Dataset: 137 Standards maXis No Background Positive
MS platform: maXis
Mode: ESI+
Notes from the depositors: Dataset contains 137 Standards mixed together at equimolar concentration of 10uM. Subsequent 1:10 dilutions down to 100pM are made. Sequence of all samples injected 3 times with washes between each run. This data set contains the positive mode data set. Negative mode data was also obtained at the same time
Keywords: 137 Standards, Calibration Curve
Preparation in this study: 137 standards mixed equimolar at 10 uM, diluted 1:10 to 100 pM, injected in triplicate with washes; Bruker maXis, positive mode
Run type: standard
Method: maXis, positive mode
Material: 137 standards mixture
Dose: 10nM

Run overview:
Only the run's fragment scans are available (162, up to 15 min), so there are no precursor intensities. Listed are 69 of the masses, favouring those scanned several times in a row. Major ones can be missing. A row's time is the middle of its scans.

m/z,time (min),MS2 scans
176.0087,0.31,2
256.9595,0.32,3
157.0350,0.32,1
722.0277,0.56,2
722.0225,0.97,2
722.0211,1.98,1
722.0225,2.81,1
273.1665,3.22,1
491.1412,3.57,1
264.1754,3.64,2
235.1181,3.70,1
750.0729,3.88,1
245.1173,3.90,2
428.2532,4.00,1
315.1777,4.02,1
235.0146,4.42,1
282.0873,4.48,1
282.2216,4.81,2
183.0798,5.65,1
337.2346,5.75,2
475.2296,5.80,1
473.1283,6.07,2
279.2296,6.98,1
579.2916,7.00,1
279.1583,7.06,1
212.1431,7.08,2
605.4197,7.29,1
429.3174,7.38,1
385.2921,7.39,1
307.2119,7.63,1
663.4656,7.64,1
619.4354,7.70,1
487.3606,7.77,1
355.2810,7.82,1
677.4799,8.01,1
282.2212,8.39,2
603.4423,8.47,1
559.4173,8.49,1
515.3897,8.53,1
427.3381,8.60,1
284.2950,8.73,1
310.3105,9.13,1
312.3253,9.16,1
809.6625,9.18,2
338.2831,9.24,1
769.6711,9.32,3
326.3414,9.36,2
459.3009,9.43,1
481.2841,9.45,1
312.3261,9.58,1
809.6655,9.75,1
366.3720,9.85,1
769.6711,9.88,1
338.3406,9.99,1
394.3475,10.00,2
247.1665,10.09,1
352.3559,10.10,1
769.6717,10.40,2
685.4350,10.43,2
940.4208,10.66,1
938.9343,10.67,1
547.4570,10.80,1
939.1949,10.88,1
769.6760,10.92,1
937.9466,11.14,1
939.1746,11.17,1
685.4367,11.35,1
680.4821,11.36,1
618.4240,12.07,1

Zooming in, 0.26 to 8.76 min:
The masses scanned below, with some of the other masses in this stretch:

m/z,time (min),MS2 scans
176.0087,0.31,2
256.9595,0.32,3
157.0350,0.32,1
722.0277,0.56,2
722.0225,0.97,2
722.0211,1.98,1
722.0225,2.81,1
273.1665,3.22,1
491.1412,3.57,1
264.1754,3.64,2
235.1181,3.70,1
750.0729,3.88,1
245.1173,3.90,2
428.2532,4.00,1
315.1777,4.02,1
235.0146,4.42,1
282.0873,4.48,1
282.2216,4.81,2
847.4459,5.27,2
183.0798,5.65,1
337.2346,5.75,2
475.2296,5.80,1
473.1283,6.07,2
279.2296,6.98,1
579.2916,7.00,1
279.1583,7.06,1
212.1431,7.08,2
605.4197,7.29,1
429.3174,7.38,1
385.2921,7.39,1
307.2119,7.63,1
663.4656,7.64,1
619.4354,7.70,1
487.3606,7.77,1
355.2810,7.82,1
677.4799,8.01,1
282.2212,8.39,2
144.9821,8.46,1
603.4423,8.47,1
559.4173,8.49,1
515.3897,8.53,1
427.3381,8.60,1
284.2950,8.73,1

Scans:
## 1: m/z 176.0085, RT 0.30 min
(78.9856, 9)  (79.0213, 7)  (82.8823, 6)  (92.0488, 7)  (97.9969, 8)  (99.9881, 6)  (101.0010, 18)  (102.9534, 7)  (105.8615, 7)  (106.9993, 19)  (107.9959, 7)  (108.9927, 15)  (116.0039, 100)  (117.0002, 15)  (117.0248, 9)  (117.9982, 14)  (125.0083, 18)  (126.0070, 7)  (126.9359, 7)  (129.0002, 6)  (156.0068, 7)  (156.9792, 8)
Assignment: Low-mass fragments fit 92.0488 C6H6N+. Formula: undetermined. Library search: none.

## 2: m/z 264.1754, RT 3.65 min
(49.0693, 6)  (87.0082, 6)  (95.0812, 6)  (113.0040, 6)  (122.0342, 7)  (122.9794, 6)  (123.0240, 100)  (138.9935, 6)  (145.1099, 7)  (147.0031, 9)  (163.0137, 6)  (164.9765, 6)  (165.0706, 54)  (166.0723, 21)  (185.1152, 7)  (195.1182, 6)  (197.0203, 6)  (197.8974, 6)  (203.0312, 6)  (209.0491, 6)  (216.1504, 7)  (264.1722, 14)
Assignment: Ion formula probably C16H23FNO+.
Assigned peaks: m/z 264.1722 C16H23FNO+ (precursor); m/z 195.1182 C12H16FO+ (C4H7N lost); m/z 165.0706 C10H10FO+ (C6H13N lost); m/z 123.0240 C7H4FO+ (C9H19N lost)

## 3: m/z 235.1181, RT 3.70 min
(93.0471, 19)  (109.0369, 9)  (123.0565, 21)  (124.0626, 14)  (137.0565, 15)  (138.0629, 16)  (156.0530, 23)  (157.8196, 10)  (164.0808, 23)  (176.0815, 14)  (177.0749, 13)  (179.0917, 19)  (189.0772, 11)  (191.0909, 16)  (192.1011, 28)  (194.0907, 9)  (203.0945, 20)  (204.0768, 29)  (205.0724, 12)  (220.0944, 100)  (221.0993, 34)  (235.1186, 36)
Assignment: [M+H]+ of C11H14N4O2, probably epirizole, COc1cc(C)nc(-n2nc(C)cc2OC)n1. This scan alone may not settle the call.
Assigned peaks: m/z 235.1186 C11H15N4O2+ (precursor); m/z 220.0944 C10H12N4O2+•; m/z 205.0724 C9H9N4O2+ (C2H6 lost); m/z 204.0768 C10H10N3O2+ (CH5N lost); m/z 189.0772 C9H9N4O+ (C2H6O lost); m/z 179.0917 C8H11N4O+ (C3H4O lost); m/z 176.0815 C9H10N3O+ (C2H5NO lost); m/z 164.0808 C8H10N3O+ (C3H5NO lost); m/z 124.0626 C6H8N2O+•
Candidates for C11H14N4O2 [M+H]+, with the chance of each: epirizole, COc1cc(C)nc(-n2nc(C)cc2OC)n1 77%; COc1cc(C)nc(-n2nc(OC)cc2C)n1 4%; something else 19%

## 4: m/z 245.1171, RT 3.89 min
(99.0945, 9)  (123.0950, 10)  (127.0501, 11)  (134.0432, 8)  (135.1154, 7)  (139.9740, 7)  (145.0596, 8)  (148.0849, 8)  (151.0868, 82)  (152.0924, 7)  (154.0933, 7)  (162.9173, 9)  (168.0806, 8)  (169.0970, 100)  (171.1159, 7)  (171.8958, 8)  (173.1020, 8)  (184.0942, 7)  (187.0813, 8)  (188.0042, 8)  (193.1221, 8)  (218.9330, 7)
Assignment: Ion formula probably C15H17O3+. Some main peaks are unassigned, so the spectrum may be mixed.

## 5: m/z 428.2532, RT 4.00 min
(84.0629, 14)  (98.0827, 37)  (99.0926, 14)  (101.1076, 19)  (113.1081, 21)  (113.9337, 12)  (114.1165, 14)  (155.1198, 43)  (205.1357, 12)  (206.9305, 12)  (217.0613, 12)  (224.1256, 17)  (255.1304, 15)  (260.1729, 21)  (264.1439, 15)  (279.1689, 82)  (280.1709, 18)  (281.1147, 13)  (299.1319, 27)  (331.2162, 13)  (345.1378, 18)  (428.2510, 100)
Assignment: [M+H]+ of C24H33N3O4; best candidate, uncertain: Ranolazine, COc1ccccc1OCC(O)CN1CCN(CC(=O)Nc2c(C)cccc2C)CC1.

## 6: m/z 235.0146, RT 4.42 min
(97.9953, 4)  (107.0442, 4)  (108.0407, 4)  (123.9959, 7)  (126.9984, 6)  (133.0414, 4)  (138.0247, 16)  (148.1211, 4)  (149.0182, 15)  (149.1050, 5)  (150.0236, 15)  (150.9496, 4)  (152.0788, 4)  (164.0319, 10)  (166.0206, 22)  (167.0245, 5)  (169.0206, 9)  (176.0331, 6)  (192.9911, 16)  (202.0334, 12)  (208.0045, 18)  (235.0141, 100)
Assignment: Ion formula C8H6F3N2OS+; adduct and structure open.

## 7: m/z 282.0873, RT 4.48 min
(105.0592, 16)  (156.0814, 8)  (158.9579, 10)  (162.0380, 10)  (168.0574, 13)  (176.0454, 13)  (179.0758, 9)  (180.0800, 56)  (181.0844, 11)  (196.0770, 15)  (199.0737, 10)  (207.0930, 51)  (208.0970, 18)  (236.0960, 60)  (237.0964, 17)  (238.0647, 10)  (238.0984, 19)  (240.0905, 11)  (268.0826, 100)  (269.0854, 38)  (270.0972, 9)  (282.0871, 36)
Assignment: Losses from the precursor: CO2 to 238.0984. Low-mass fragments fit 156.0814 C11H10N+. Formula: undetermined. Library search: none.

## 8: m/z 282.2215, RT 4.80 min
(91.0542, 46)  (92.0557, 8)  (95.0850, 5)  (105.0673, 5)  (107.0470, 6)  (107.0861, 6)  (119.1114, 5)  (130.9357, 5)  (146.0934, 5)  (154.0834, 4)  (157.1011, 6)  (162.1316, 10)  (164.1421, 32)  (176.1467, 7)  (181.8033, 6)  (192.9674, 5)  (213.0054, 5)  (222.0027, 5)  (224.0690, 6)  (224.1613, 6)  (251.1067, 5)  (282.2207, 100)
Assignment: [M+H]+ of C20H27N; best candidate, uncertain: Alverine, CCN(CCCc1ccccc1)CCCc1ccccc1.
Assigned peaks: m/z 282.2207 C20H28N+ (precursor); m/z 164.1421 C11H18N+ (C9H10 lost); m/z 157.1011 C12H13+ (C8H15N lost); m/z 107.0861 C8H11+ (C12H17N lost); m/z 95.0850 C7H11+ (C13H17N lost); m/z 91.0542 C7H7+ (C13H21N lost)
Candidates for C20H27N [M+H]+, with the chance of each: Alverine, CCN(CCCc1ccccc1)CCCc1ccccc1 58%; N-benzyl-7-phenylheptan-1-amine, c1ccc(CCCCCCCNCc2ccccc2)cc1 5%; something else 37%

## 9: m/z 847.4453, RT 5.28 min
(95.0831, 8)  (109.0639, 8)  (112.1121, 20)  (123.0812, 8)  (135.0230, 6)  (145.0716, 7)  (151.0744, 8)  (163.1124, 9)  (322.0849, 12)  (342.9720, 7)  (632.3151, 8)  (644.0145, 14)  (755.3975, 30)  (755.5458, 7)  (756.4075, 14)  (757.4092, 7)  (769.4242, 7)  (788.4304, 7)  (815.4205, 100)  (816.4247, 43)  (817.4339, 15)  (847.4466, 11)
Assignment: Likely formula C46H62N4O11 ([M+H]+, ion C46H63N4O11+).
Assigned peaks: m/z 847.4466 C46H63N4O11+ (precursor); m/z 817.4339 C45H61N4O10+ (CH2O lost); m/z 815.4205 C45H59N4O10+ (CH4O lost); m/z 769.4242 C42H61N2O11+ (C4H2N2 lost); m/z 632.3151 C32H46N3O10+; m/z 322.0849 C22H12NO2+; m/z 163.1124 C11H15O+; m/z 151.0744 C9H11O2+; m/z 145.0716 C4H9N4O2+; m/z 123.0812 C8H11O+; m/z 112.1121 C7H14N+; m/z 109.0639 C7H9O+
Candidates for C46H62N4O11 [M+H]+, with the chance of each: Rifabutin (Mycobutin), COC1C=COC2(C)Oc3c(C)c(O)c4c(O)c(c5c(c4c3C2=O)=NC2(CCN(CC(C)C)CC2)N=5)NC(=O)C(C)=CC=CC(C)C(O)C(C)C(O)C(C)C(OC(C)=O)C1C 5%; COC1C=COC2(C)Oc3c(C)c(O)c4c(O)c(c5c(c4c3C2=O)=NC2(CCN(CC(C)C)CC2)N=5)NC(=O)C(C)=CC=CC(C)C(O)C(C)C(OC(C)=O)C(C)C(O)C1C 4%; CCC(C)N1CCC2(CC1)N=c1c3c(O)c4c(O)c(C)c5c(c4c1=N2)C(=O)C(C)(OC=CC(OC)C(C)C(OC(C)=O)C(C)C(O)C(C)C(O)C(C)C=CC=C(C)C(=O)N3)O5 4%; Rifabutin, COC1C=COC2(C)Oc3c(C)c(O)c4c(O)c(c5c(c4c3C2=O)NC2(CCN(CC(C)C)CC2)N=5)=NC(=O)C(C)=CC=CC(C)C(O)C(C)C(O)C(C)C(OC(C)=O)C1C 3%; something else 84%

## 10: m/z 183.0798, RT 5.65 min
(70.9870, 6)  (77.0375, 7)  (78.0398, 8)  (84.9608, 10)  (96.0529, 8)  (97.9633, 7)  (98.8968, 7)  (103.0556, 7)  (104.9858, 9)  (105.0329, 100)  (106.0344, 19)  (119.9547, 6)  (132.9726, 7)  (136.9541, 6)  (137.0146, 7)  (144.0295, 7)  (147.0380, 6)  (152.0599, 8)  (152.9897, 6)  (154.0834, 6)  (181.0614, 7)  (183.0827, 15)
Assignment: [M+H]+ of C13H10O; best candidate, uncertain: Benzophenone, O=C(c1ccccc1)c1ccccc1.
Assigned peaks: m/z 105.0329 C7H5O+ (C6H6 lost); m/z 77.0375 C6H5+ (C7H6O lost)
Candidates for C13H10O [M+H]+, with the chance of each: Benzophenone, O=C(c1ccccc1)c1ccccc1 58%; Carlina oxide, C(#Cc1ccco1)Cc1ccccc1 4%; 2-(3-phenylpropa-1,2-dienyl)furan, C(=Cc1ccccc1)=Cc1ccco1 3%; something else 35%

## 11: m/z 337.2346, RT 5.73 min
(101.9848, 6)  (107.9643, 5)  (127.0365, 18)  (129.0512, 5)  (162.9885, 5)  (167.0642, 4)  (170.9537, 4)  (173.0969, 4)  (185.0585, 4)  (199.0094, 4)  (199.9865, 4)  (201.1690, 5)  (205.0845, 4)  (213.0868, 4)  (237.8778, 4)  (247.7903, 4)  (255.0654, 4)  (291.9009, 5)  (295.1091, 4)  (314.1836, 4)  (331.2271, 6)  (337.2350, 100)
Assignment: Ion formula probably C18H34NaO4+.

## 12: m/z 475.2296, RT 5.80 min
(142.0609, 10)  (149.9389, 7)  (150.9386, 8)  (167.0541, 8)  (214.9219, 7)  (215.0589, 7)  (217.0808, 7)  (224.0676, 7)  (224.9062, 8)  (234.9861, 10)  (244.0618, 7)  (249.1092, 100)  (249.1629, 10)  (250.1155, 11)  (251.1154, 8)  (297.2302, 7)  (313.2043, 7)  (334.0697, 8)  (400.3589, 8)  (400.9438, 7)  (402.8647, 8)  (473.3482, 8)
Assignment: Ion formula probably C24H36NaO8+.
Assigned peaks: m/z 249.1629 C19H21+; m/z 249.1092 C12H18NaO4+; m/z 167.0541 C5H11O6+

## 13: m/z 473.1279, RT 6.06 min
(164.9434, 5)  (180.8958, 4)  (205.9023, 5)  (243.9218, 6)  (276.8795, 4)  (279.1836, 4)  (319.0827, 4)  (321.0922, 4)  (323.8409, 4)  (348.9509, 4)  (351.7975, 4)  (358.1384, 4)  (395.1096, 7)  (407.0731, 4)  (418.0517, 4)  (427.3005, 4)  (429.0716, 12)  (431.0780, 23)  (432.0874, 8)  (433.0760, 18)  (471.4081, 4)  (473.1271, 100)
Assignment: Ion formula C27H23Cl2N4+; adduct and structure open. This scan alone may not settle the call.

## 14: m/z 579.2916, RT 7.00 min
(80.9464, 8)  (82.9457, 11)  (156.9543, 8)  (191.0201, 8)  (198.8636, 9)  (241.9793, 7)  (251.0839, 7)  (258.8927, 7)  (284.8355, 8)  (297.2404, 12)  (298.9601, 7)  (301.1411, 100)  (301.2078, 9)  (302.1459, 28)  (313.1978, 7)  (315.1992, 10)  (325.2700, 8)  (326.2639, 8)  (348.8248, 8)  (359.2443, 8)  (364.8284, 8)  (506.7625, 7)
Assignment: Ion formula probably C32H44NaO8+.
Assigned peaks: m/z 359.2443 C19H35O6+; m/z 313.1978 C15H30NaO5+

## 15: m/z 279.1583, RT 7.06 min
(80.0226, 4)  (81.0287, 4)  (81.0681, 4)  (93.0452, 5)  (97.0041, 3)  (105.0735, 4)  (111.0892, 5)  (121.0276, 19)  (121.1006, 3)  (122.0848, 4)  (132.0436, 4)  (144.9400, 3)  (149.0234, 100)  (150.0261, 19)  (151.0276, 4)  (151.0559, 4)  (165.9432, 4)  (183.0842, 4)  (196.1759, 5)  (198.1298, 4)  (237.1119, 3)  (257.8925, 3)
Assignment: Likely formula C16H22O4 ([M+H]+, ion C16H23O4+).
Assigned peaks: m/z 149.0234 C8H5O3+ (C8H18O lost); m/z 121.0276 C7H5O2+ (C9H18O2 lost)
Candidates for C16H22O4 [M+H]+, with the chance of each: Dibutyl phthalate, CCCCOC(=O)c1ccccc1C(=O)OCCCC 26%; Diisobutyl phthalate, CC(C)COC(=O)c1ccccc1C(=O)OCC(C)C 3%; something else 71%

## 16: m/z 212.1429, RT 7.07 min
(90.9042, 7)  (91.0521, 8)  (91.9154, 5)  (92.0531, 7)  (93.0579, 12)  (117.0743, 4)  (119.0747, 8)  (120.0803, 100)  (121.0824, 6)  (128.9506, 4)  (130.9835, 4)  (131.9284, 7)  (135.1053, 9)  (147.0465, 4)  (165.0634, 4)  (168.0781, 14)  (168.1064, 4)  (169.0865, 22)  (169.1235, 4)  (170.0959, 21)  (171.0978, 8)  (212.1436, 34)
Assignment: Likely formula C15H17N ([M+H]+, ion C15H18N+).
Assigned peaks: m/z 212.1436 C15H18N+ (precursor); m/z 170.0959 C12H12N+ (C3H6 lost); m/z 120.0803 C8H10N+ (C7H8 lost); m/z 93.0579 C6H7N+•
Candidates for C15H17N [M+H]+, with the chance of each: N-phenyl-4-propan-2-ylaniline, CC(C)c1ccc(Nc2ccccc2)cc1 15%; something else 85%

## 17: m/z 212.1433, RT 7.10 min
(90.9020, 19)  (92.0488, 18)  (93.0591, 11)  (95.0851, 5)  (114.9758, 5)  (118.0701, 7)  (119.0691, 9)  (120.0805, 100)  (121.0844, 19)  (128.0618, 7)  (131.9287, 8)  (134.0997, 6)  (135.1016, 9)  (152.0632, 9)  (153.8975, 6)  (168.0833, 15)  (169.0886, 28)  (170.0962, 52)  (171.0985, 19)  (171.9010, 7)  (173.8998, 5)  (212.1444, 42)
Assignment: Likely formula C15H17N ([M+H]+, ion C15H18N+).
Assigned peaks: m/z 212.1444 C15H18N+ (precursor); m/z 170.0962 C12H12N+ (C3H6 lost); m/z 169.0886 C12H11N+•; m/z 120.0805 C8H10N+ (C7H8 lost); m/z 95.0851 C7H11+ (C8H7N lost); m/z 92.0488 C6H6N+ (C9H12 lost)

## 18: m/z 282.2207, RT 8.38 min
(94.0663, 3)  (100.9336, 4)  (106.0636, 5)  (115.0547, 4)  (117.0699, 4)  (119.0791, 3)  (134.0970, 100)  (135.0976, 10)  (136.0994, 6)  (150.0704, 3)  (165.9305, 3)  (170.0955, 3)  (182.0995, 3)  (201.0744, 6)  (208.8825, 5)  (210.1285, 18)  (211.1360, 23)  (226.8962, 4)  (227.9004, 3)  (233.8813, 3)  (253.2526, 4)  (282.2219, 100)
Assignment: [M+H]+ of C20H27N; a weak lead is DBDPA, CC(C)(C)c1ccc(Nc2ccc(C(C)(C)C)cc2)cc1 or something close to it. This scan alone may not settle the call.
Assigned peaks: m/z 282.2219 C20H28N+ (precursor); m/z 211.1360 C15H17N+•; m/z 210.1285 C15H16N+ (C5H12 lost); m/z 134.0970 C9H12N+ (C11H16 lost)
Candidates for C20H27N [M+H]+, with the chance of each: DBDPA, CC(C)(C)c1ccc(Nc2ccc(C(C)(C)C)cc2)cc1 35%; N-phenyl-4-(2,4,4-trimethylpentan-2-yl)aniline, CC(C)(C)CC(C)(C)c1ccc(Nc2ccccc2)cc1 16%; something else 49%

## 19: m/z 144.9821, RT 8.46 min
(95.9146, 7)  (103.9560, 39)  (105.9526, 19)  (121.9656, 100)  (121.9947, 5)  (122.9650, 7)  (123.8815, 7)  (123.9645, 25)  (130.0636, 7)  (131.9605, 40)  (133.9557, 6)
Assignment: Likely inorganic or metal-containing ion.

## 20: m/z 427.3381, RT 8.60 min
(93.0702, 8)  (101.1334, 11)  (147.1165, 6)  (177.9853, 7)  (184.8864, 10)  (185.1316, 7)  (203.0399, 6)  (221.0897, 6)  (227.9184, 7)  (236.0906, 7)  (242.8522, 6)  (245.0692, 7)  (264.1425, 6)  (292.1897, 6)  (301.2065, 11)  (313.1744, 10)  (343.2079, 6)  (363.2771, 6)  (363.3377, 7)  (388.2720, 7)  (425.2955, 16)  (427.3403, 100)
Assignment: Low-mass fragments fit 147.1165 C11H15+, 93.0702 C7H9+. Formula: undetermined. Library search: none.

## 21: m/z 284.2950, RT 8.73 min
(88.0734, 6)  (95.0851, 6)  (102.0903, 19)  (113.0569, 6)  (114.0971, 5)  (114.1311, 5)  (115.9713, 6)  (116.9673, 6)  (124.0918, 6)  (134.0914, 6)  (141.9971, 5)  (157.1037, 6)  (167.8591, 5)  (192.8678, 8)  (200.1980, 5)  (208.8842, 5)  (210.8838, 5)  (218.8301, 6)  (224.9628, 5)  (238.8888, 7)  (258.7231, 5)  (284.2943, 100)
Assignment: Ion formula probably C18H38NO+.

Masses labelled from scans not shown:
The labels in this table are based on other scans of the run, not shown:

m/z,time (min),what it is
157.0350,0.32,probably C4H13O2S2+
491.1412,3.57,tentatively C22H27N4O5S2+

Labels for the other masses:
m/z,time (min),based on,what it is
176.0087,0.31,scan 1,not assigned
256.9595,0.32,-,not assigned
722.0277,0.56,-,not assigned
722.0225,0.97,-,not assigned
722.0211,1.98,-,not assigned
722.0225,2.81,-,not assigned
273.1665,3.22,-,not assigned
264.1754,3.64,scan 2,tentatively C16H23FNO+
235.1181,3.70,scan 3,"likely epirizole, C11H14N4O2 [M+H]+"
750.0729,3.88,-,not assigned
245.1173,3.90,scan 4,tentatively C15H17O3+ (the spectrum may be mixed)
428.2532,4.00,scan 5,"tentatively Ranolazine, C24H33N3O4 [M+H]+"
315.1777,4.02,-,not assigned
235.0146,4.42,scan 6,probably C8H6F3N2OS+
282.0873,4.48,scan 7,not assigned
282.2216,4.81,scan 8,"tentatively Alverine, C20H27N [M+H]+"
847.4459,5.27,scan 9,probably C46H62N4O11 [M+H]+
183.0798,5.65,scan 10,"tentatively Benzophenone, C13H10O [M+H]+, usually a lab contaminant"
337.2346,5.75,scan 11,tentatively C18H34NaO4+
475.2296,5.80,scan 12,tentatively C24H36NaO8+
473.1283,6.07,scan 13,probably C27H23Cl2N4+
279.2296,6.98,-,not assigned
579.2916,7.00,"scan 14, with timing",probably [2M+Na]+ of the molecule that gives 279.1583 (C16H22O4)
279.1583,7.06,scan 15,probably C16H22O4 [M+H]+
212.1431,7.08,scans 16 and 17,probably C15H17N [M+H]+
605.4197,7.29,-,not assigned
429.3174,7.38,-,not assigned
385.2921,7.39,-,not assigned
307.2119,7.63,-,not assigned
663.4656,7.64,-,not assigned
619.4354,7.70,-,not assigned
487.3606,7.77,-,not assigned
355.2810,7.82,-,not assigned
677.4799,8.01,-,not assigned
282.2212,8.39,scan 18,"tentatively DBDPA or an isomer, C20H27N [M+H]+, usually a lab contaminant"
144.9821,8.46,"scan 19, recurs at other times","probably an inorganic or metal-containing ion (perhaps background, or a peak's tail)"
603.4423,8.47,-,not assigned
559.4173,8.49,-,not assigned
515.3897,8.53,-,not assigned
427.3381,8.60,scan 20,not assigned
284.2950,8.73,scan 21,tentatively C18H38NO+

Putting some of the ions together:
- At 7.06 min, 2 masses probably come from one molecule, C16H22O4: 279.1583 [M+H]+ and 579.2916 [2M+Na]+.